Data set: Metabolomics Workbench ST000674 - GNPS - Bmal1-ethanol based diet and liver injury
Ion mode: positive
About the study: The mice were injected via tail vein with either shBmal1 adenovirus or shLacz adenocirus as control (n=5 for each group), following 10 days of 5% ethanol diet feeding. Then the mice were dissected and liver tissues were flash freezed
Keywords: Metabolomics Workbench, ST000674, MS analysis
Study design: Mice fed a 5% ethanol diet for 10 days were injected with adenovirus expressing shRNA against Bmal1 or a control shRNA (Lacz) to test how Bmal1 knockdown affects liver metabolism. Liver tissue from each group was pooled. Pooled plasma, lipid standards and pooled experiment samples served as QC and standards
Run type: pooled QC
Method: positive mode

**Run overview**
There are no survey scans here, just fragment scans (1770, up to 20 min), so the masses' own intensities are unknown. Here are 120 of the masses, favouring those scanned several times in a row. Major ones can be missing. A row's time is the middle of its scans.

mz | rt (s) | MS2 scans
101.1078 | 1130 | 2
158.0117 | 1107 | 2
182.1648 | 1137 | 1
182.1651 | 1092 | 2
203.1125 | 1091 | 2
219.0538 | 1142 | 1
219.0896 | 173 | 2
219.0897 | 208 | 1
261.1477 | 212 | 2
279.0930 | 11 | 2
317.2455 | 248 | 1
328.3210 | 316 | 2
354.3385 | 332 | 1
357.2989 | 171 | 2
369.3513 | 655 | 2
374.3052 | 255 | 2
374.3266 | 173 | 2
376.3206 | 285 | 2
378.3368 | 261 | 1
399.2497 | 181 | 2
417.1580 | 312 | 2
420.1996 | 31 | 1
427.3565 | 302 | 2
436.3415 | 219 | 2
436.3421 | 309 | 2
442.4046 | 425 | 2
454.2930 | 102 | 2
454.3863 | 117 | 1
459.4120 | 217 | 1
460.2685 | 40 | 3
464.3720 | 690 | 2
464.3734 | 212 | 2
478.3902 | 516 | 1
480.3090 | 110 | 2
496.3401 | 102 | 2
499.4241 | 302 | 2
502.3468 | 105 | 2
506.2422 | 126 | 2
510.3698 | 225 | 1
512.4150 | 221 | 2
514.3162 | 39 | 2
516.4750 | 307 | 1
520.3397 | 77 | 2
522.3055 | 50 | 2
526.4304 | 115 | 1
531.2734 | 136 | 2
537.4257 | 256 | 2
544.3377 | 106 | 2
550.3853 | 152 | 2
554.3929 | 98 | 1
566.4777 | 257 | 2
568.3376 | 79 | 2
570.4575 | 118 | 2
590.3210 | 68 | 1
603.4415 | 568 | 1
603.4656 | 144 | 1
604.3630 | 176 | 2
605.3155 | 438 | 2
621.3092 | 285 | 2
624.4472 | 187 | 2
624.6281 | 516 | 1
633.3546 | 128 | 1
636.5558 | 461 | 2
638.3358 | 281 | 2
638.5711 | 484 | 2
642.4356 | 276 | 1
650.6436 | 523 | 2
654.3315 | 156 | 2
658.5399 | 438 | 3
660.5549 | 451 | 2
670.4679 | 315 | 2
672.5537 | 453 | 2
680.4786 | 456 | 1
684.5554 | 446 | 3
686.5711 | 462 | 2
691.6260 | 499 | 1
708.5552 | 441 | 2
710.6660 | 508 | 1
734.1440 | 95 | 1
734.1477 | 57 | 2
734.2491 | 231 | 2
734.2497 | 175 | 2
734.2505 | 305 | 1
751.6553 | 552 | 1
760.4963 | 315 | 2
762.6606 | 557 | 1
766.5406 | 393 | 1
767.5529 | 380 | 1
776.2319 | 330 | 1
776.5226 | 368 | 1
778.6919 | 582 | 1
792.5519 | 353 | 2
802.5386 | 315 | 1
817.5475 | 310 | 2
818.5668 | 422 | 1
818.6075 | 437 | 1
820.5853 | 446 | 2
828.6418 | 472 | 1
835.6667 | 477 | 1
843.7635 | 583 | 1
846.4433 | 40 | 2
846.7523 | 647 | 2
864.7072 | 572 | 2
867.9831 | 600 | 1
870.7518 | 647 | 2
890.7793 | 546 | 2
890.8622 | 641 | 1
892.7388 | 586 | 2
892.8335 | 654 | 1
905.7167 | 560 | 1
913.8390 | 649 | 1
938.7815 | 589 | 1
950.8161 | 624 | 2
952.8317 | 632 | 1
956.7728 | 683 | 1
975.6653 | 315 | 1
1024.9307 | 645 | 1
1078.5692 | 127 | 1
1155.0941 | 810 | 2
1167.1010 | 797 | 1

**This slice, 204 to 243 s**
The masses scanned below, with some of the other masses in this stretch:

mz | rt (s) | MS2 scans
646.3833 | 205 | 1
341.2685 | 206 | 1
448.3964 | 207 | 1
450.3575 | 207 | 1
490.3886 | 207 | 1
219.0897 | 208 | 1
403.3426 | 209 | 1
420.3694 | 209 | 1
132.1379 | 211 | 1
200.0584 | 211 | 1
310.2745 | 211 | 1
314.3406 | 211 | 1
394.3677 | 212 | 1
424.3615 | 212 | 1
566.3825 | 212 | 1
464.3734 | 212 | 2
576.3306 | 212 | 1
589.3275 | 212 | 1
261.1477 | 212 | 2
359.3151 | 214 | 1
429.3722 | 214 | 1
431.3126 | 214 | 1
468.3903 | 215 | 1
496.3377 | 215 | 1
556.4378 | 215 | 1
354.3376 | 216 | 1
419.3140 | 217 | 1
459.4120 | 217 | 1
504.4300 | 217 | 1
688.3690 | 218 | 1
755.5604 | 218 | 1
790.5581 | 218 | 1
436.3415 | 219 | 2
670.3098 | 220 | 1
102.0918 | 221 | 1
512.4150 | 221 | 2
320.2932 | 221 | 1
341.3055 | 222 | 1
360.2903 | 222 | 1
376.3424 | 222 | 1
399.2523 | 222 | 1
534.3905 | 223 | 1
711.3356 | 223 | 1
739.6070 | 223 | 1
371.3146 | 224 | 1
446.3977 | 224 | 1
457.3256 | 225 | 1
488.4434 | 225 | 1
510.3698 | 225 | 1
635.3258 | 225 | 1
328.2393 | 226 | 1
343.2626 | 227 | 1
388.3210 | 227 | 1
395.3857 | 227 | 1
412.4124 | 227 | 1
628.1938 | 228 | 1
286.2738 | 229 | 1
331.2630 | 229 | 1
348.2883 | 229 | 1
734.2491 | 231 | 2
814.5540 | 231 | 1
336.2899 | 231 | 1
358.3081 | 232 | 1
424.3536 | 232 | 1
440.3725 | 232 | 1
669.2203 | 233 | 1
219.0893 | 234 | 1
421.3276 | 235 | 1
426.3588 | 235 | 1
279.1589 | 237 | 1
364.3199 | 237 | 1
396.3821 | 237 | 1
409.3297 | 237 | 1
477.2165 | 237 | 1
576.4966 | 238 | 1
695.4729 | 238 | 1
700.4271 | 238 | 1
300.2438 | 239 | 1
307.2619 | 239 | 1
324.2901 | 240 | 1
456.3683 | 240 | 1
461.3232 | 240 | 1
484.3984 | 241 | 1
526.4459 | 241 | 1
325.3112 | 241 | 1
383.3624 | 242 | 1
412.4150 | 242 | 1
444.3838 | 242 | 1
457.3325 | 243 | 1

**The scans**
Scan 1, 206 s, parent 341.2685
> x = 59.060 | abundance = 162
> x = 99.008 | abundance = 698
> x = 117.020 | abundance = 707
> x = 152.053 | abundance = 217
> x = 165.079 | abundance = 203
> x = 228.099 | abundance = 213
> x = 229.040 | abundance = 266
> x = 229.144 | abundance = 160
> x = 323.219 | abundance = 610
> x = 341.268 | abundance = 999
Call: Likely formula C20H36O4 ([M+H]+, ion C20H37O4+).

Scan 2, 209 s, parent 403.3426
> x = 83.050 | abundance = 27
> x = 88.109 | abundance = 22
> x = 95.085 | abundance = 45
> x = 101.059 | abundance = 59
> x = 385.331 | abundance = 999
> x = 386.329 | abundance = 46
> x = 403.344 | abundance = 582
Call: [M+H]+ of C23H46O5; a weak lead is [3-hydroxy-2,2-bis(hydroxymethyl)propyl] octadecanoate, CCCCCCCCCCCCCCCCCC(=O)OCC(CO)(CO)CO or something close to it. Class: Fatty Acyls.
Fragment ions:
m/z 403.344 precursor
m/z 385.331 C23H45O4+ (loss of H2O)
m/z 101.059 C5H9O2+
m/z 95.085 C7H11+
Candidates for C23H46O5 [M+H]+, with the chance of each:
[3-hydroxy-2,2-bis(hydroxymethyl)propyl] octadecanoate, CCCCCCCCCCCCCCCCCC(=O)OCC(CO)(CO)CO 22%
CC(CCC(C(=O)OCC(CO)(CO)CO)C(C)CC(C)(C)C)CC(C)(C)C 6%
something else 72%

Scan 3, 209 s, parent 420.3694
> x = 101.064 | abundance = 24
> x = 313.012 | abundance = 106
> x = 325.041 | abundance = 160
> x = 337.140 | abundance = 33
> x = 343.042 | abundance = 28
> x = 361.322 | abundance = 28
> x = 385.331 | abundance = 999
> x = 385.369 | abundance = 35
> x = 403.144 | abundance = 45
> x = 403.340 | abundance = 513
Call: Elutes with scan 2, and the two masses fit one molecule, C23H46O5, as [M+H]+ there and [M+NH4]+ here. So this ion is probably C23H50NO5+.
Fragment ions:
m/z 403.340 C23H47O5+ (loss of NH3)
m/z 385.331 C23H45O4+ (loss of H2O + NH3)

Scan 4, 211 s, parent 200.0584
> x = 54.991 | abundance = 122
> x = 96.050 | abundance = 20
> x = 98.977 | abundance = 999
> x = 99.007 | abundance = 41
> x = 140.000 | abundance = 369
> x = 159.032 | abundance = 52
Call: Likely calcium adduct ion: CaC7H14NO3+.

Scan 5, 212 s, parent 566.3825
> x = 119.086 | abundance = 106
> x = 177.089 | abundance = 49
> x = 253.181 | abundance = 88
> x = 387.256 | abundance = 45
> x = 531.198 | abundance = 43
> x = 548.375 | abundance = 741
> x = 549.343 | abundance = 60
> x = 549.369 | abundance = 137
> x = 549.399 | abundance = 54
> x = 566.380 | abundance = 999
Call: Losses from the precursor: H2O to 548.375. By mass alone: 119.086 C9H11+. Formula candidates: C33H53NNaO5+ 0.09. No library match.

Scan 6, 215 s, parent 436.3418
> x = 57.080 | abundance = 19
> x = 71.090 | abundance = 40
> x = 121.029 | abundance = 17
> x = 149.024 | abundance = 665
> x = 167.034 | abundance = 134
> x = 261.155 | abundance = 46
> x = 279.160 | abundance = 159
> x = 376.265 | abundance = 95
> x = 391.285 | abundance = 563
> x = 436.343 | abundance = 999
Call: Likely formula C26H42O4 ([M+NH4]+, ion C26H46NO4+). Class: Benzene and substituted derivatives.
Fragment ions:
m/z 436.343 precursor
m/z 391.285 C24H39O4+ (loss of C2H7N)
m/z 279.160 C16H23O4+
m/z 167.034 C8H7O4+
m/z 149.024 C8H5O3+

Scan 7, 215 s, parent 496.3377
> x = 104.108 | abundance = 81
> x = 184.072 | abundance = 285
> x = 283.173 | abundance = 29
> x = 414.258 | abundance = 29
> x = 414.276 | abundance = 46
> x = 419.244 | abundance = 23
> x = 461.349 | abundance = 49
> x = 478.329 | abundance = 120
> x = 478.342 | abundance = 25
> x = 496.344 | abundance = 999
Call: LPC 16:0, C24H50NO7P, [M+H]+; lysophosphatidylcholine by its class-specific fragments. Branching and the place of the chain on the backbone are not determined.
Fragment ions:
m/z 496.344 precursor
m/z 478.329 C24H49NO6P+ (loss of H2O)
m/z 414.276 C22H41NO4P+
m/z 184.072 C5H15NO4P+
m/z 104.108 C5H14NO+

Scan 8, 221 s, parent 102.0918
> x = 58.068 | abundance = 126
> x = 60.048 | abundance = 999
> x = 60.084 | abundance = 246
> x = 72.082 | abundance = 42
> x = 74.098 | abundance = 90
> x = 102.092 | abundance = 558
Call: Tentative composition C5H12NO+.

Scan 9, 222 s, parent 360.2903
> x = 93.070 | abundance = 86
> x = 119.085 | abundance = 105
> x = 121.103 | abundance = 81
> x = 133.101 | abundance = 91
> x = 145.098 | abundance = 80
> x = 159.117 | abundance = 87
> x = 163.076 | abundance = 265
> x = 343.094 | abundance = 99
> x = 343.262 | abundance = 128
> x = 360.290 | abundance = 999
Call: Ion formula C23H38NO2+; adduct and structure open. This scan alone may not settle the call.

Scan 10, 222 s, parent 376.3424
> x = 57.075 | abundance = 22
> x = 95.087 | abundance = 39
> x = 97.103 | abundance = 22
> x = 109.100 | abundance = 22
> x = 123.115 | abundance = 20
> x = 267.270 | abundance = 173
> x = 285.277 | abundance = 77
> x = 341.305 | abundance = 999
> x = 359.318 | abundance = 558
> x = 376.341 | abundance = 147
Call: Likely formula C21H42O4 ([M+NH4]+, ion C21H46NO4+). Class: Glycerolipids.
Fragment ions:
m/z 376.341 precursor
m/z 359.318 C21H43O4+ (loss of NH3)
m/z 341.305 C21H41O3+ (loss of H2O + NH3)
m/z 285.277 C18H37O2+ (loss of C3H9NO2)
m/z 267.270 C18H35O+

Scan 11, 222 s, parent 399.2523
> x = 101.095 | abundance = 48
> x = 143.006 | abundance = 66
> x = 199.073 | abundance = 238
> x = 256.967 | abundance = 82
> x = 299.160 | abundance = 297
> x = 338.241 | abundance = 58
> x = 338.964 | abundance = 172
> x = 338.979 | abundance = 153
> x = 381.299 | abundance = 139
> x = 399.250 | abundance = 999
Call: Ion formula C18H40O7P+; adduct and structure open. This scan alone may not settle the call.

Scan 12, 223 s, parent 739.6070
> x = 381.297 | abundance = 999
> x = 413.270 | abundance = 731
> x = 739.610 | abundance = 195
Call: Comes out with scan 10, and together they fit one molecule, C21H42O4, as [M+NH4]+ there and [2M+Na]+ here. Likely the lipid MG 18:0 (C21H42O4, [2M+Na]+). Another ion of the same compound would help confirm this.
Fragment ions:
m/z 739.610 precursor
m/z 381.297 C21H42NaO4+

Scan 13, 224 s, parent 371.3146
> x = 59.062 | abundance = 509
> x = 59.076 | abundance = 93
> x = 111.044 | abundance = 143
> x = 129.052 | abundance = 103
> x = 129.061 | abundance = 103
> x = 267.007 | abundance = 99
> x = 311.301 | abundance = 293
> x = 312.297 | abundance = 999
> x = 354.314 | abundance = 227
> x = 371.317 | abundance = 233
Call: Tentative composition C22H43O4+. The call may need more than this one scan.

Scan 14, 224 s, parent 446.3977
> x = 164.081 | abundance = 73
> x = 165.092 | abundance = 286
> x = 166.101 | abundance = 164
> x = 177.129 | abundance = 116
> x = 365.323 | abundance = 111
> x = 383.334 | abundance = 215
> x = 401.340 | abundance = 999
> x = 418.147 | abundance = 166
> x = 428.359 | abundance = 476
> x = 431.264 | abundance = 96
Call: Tentative composition C29H52NO2+. This scan alone may not settle the call.
Fragment ions:
m/z 401.340 C27H45O2+ (loss of C2H7N)
m/z 365.323 C27H41+
m/z 177.129 C12H17O+
m/z 165.092 C10H13O2+

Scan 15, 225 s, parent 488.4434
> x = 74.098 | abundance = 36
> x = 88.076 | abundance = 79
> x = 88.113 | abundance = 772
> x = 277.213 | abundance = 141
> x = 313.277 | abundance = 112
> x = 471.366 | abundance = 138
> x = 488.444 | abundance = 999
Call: By mass alone: 88.113 C5H14N+, 88.076 C4H10NO+. Formula candidates: C32H58NO2+ 0.12. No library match.

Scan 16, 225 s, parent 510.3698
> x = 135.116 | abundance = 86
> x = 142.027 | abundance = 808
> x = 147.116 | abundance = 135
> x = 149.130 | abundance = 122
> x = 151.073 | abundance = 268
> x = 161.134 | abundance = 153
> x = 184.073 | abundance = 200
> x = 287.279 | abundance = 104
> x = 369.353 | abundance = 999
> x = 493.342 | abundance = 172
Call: Losses from the precursor: NH3 to 493.342, C2H8NO4P to 369.353. By mass alone: 161.134 C12H17+, 135.116 C10H15+. No confident formula. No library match.

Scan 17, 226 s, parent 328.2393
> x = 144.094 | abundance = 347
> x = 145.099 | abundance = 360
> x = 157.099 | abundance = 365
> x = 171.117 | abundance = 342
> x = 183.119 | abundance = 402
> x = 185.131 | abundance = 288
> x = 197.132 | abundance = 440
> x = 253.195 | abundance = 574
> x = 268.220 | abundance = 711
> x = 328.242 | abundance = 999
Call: Losses from the precursor: C2H4O2 to 268.220. By mass alone: 171.117 C13H15+. No confident formula. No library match.

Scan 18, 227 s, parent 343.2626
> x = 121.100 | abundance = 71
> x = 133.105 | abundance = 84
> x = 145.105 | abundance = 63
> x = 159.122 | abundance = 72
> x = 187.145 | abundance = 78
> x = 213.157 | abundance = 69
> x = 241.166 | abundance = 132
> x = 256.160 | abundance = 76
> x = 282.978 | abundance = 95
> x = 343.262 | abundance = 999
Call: Tentative composition C23H35O2+. This scan alone may not settle the call.

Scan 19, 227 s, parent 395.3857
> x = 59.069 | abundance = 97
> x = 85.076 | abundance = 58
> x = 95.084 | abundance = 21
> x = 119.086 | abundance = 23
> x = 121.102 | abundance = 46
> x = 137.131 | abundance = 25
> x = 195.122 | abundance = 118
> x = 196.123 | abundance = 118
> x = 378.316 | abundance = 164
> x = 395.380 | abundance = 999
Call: By mass alone: 121.102 C9H13+, 119.086 C9H11+, 85.076 C4H9N2+. No confident formula. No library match.

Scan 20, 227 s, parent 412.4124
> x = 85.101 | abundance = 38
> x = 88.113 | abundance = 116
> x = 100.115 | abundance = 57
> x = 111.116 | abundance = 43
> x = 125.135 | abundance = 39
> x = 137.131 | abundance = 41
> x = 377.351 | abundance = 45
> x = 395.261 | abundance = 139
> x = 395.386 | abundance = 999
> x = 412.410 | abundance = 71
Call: Tentative composition C26H54NO2+. This scan alone may not settle the call.

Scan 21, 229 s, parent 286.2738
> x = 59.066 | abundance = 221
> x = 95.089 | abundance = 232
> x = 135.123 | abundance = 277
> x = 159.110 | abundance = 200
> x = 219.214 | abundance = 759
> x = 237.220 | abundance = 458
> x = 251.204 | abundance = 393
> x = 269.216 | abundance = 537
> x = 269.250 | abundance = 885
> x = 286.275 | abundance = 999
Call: Ion formula C17H36NO2+; adduct and structure open. Some main peaks are unassigned, so the spectrum may be mixed.

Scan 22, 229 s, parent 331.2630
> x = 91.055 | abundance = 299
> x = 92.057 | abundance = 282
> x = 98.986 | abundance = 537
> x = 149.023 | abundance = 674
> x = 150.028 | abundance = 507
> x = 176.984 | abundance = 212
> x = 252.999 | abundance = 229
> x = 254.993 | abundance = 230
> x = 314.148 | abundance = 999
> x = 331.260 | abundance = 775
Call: By mass alone: 91.055 C7H7+. No confident formula. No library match.

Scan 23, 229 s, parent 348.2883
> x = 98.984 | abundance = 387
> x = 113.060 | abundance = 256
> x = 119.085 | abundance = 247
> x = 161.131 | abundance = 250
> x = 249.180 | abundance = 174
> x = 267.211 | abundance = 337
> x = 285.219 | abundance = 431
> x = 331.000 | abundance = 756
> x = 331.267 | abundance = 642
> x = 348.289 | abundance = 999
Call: Tentative composition C22H38NO2+.

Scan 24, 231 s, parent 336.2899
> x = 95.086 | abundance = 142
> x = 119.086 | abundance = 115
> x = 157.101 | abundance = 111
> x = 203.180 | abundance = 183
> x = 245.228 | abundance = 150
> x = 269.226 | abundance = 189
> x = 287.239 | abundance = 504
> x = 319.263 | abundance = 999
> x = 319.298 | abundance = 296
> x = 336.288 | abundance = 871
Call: Ion formula C21H38NO2+; adduct and structure open.
Fragment ions:
m/z 336.288 precursor
m/z 319.263 C21H35O2+ (loss of NH3)
m/z 287.239 C20H31O+
m/z 269.226 C20H29+
m/z 245.228 C18H29+ (loss of C3H9NO2)
m/z 203.180 C15H23+
m/z 157.101 C12H13+
m/z 119.086 C9H11+
m/z 95.086 C7H11+

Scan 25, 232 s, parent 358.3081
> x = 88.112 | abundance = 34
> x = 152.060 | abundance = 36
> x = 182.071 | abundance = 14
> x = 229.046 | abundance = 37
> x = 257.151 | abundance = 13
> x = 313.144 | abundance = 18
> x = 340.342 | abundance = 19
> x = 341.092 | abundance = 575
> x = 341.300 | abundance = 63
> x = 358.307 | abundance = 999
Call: Ion formula C22H41NNaO+; adduct and structure open. Another ion of the same compound would help confirm this.

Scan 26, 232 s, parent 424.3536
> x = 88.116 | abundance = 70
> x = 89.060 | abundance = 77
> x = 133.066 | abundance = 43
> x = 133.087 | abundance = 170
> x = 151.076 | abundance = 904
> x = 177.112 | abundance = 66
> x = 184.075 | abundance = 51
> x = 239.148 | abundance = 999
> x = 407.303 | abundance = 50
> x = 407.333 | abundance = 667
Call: By mass alone: 133.087 C6H13O3+, 89.060 C4H9O2+. No confident formula. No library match.

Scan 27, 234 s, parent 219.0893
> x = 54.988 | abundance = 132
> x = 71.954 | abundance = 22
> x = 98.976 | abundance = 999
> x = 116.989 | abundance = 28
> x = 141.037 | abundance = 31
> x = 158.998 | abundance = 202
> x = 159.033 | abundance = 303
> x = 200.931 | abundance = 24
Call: Reads as metal adduct ion.

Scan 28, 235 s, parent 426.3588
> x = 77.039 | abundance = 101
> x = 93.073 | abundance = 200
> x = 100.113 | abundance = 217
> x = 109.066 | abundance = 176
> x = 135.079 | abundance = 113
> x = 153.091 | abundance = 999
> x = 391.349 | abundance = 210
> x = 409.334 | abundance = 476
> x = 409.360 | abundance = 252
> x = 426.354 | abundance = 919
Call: Losses from the precursor: NH3 to 409.334. Formula candidates: C25H48NO4+ 0.88. Under C25H48NO4+: assigned ions: 409.334 C25H45O4+, 153.091 C9H13O2+, 109.066 C7H9O+, 77.039 C6H5+. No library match.

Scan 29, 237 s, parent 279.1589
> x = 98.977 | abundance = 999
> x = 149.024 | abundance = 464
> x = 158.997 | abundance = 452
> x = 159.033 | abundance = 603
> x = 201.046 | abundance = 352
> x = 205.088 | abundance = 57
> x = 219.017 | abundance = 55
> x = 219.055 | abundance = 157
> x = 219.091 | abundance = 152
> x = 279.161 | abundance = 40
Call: Likely calcium adduct ion: CaC10H27N2O4+.

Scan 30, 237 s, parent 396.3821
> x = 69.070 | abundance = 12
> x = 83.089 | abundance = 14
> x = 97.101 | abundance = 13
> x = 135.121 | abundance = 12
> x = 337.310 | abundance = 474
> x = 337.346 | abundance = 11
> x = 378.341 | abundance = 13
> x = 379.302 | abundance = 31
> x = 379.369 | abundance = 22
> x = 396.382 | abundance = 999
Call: Likely formula C25H50NO2 ([M]+, ion C25H50NO2+).
Fragment ions:
m/z 396.382 precursor
m/z 337.310 C22H41O2+ (loss of C3H9N)

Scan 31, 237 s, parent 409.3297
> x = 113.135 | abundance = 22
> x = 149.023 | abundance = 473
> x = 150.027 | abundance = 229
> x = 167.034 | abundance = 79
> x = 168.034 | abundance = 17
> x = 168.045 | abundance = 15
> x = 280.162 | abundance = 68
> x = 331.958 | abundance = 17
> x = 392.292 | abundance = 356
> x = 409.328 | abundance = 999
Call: Tentative composition C23H46NaO4+. Another ion of the same compound would help confirm this.

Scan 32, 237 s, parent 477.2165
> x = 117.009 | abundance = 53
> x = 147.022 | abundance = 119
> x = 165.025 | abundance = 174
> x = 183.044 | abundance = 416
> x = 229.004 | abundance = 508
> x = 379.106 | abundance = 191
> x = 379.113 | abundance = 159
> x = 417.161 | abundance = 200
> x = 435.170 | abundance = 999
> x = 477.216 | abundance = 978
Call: Tentative composition C22H39O7P2+.
Fragment ions:
m/z 477.216 precursor
m/z 435.170 C19H33O7P2+ (loss of C3H6)
m/z 417.161 C19H31O6P2+ (loss of C3H8O)
m/z 379.106 C15H25O7P2+ (loss of C7H14)
m/z 183.044 C12H7O2+
m/z 147.022 C5H8O3P+

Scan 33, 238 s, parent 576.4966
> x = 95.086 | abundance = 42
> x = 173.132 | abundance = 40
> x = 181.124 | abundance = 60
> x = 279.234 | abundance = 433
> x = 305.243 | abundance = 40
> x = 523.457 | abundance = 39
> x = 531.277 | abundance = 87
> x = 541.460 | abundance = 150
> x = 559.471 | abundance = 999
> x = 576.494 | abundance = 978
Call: Losses from the precursor: NH3 to 559.471, H2O + NH3 to 541.460. No confident formula. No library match.

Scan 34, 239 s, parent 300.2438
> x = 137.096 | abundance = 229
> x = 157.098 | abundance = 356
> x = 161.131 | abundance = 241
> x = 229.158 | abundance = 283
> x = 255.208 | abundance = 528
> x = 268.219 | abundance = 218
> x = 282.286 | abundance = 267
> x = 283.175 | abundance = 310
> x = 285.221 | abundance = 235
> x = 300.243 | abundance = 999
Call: Tentative composition C19H30N3+.

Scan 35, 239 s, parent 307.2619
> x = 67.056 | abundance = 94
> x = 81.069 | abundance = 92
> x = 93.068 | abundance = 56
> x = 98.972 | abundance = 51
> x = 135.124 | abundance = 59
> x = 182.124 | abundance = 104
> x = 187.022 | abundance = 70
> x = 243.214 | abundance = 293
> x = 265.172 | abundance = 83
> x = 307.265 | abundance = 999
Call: Ion formula C20H35O2+; adduct and structure open. This scan alone may not settle the call.

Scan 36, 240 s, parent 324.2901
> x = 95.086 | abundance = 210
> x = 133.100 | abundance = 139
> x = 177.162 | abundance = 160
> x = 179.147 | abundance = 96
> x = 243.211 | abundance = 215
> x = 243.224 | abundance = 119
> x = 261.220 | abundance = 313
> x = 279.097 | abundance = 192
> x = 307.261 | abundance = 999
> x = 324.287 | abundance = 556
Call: By mass alone: 95.086 C7H11+. No confident formula. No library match.

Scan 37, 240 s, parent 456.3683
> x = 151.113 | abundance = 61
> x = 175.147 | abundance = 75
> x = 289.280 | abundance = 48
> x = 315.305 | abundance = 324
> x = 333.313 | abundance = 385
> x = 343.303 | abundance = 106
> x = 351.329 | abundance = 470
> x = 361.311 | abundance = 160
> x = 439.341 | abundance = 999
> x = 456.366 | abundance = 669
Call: Tentative composition C26H50NO5+. The call may need more than this one scan.
Fragment ions:
m/z 456.366 precursor
m/z 439.341 C26H47O5+ (loss of NH3)
m/z 361.311 C24H41O2+
m/z 333.313 C23H41O+
m/z 315.305 C23H39+

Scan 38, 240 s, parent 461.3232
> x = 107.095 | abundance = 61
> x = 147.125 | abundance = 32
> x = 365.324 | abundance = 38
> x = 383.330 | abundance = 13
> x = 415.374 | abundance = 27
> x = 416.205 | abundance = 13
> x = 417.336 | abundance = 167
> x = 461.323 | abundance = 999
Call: Likely formula C26H46O5 ([M+Na]+, ion C26H46NaO5+). Another ion of the same compound would help confirm this.
Fragment ions:
m/z 461.323 precursor
m/z 417.336 C25H46NaO3+ (loss of CO2)
m/z 383.330 C25H44NaO+ (loss of CH2O4)

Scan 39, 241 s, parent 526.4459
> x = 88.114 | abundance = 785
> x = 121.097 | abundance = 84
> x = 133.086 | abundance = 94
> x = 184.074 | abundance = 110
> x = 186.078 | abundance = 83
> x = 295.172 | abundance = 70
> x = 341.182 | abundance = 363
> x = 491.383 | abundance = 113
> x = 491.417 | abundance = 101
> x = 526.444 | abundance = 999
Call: By mass alone: 133.086 C6H13O3+, 121.097 C4H13N2O2+. No confident formula. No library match.

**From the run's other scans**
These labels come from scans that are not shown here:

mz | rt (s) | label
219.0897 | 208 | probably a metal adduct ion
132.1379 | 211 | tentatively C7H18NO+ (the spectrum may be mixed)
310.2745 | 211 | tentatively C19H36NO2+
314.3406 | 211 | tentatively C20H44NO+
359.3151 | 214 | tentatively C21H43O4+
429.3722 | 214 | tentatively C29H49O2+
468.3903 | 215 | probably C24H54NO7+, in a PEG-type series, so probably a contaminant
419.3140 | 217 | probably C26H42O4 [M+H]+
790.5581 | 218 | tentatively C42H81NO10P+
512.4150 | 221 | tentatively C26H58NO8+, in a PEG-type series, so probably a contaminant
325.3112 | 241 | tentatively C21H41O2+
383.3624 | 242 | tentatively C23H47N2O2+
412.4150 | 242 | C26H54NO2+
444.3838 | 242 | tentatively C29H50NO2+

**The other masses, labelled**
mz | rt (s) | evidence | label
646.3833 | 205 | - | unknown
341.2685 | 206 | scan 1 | probably C20H36O4 [M+H]+
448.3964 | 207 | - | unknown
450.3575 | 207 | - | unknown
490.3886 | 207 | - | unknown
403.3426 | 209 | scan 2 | tentatively [3-hydroxy-2,2-bis(hydroxymethyl)propyl] octadecanoate or an isomer, C23H46O5 [M+H]+, usually a lab contaminant
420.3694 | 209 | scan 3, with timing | probably [M+NH4]+ of the molecule that gives 403.3426 (C23H46O5), usually a lab contaminant
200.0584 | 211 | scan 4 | probably a calcium adduct ion
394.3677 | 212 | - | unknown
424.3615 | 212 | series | likely a PEG-type polymer or detergent, in a series with steps of C2H4O
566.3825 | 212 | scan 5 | unknown
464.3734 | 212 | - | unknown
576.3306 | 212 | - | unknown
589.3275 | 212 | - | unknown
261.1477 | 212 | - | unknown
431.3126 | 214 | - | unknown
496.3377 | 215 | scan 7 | LPC 16:0, C24H50NO7P [M+H]+
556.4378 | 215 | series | likely a PEG-type polymer or detergent, in a series with steps of C2H4O
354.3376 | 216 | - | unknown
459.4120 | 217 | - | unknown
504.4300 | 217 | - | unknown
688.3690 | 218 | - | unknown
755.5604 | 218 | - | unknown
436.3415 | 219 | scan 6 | probably C26H42O4 [M+NH4]+
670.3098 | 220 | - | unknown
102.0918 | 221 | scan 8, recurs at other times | tentatively C5H12NO+ (perhaps background, or a peak's tail)
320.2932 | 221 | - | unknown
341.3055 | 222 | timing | probably [M+H-H2O]+ of the molecule that gives 739.6070 (likely MG 18:0)
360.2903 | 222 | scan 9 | probably C23H38NO2+
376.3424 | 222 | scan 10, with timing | probably [M+NH4]+ of the molecule that gives 739.6070 (likely MG 18:0)
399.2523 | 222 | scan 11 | probably C18H40O7P+
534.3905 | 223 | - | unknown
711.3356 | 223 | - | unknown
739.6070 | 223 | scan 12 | likely MG 18:0, C21H42O4 [2M+Na]+
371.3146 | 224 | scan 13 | tentatively C22H43O4+
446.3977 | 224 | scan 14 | tentatively C29H52NO2+
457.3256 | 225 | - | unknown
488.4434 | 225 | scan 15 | unknown
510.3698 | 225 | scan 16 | unknown
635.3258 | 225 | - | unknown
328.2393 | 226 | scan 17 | unknown
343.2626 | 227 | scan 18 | tentatively C23H35O2+
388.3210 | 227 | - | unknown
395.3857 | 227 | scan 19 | unknown
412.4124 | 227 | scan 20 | tentatively C26H54NO2+
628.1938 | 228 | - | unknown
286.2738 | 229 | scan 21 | probably C17H36NO2+ (the spectrum may be mixed)
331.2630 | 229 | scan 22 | unknown
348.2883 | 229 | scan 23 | tentatively C22H38NO2+
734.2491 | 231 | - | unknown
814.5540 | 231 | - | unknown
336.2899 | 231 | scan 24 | C21H38NO2+
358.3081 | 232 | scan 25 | probably C22H41NNaO+
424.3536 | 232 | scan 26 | unknown
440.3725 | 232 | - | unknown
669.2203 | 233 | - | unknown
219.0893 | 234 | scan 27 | probably a metal adduct ion
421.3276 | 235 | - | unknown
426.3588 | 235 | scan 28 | unknown
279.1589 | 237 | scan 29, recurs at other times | probably a calcium adduct ion (perhaps background, or a peak's tail)
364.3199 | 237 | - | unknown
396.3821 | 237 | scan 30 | probably C25H50NO2 [M]+
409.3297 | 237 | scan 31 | tentatively C23H46NaO4+
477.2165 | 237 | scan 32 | tentatively C22H39O7P2+
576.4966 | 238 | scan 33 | unknown
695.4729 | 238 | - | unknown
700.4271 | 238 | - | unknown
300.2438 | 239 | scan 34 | tentatively C19H30N3+
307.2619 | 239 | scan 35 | probably C20H35O2+
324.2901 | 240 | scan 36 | unknown
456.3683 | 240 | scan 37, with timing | probably [M+NH4]+ of the molecule that gives 461.3232 (C26H46O5)
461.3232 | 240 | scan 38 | probably C26H46O5 [M+Na]+
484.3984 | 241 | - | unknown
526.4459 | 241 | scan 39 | unknown
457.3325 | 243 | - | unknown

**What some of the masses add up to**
- At 209 s, 2 masses probably come from one molecule, tentatively [3-hydroxy-2,2-bis(hydroxymethyl)propyl] octadecanoate or an isomer (C23H46O5), usually a lab contaminant: 403.3426 [M+H]+ and 420.3694 [M+NH4]+.
- At 223 s, 3 masses probably come from one molecule, likely MG 18:0 (C21H42O4): 739.6070 [2M+Na]+, 376.3424 [M+NH4]+ and 341.3055 [M+H-H2O]+.
- At 240 s, 2 masses probably come from one molecule, C26H46O5: 461.3232 [M+Na]+ and 456.3683 [M+NH4]+.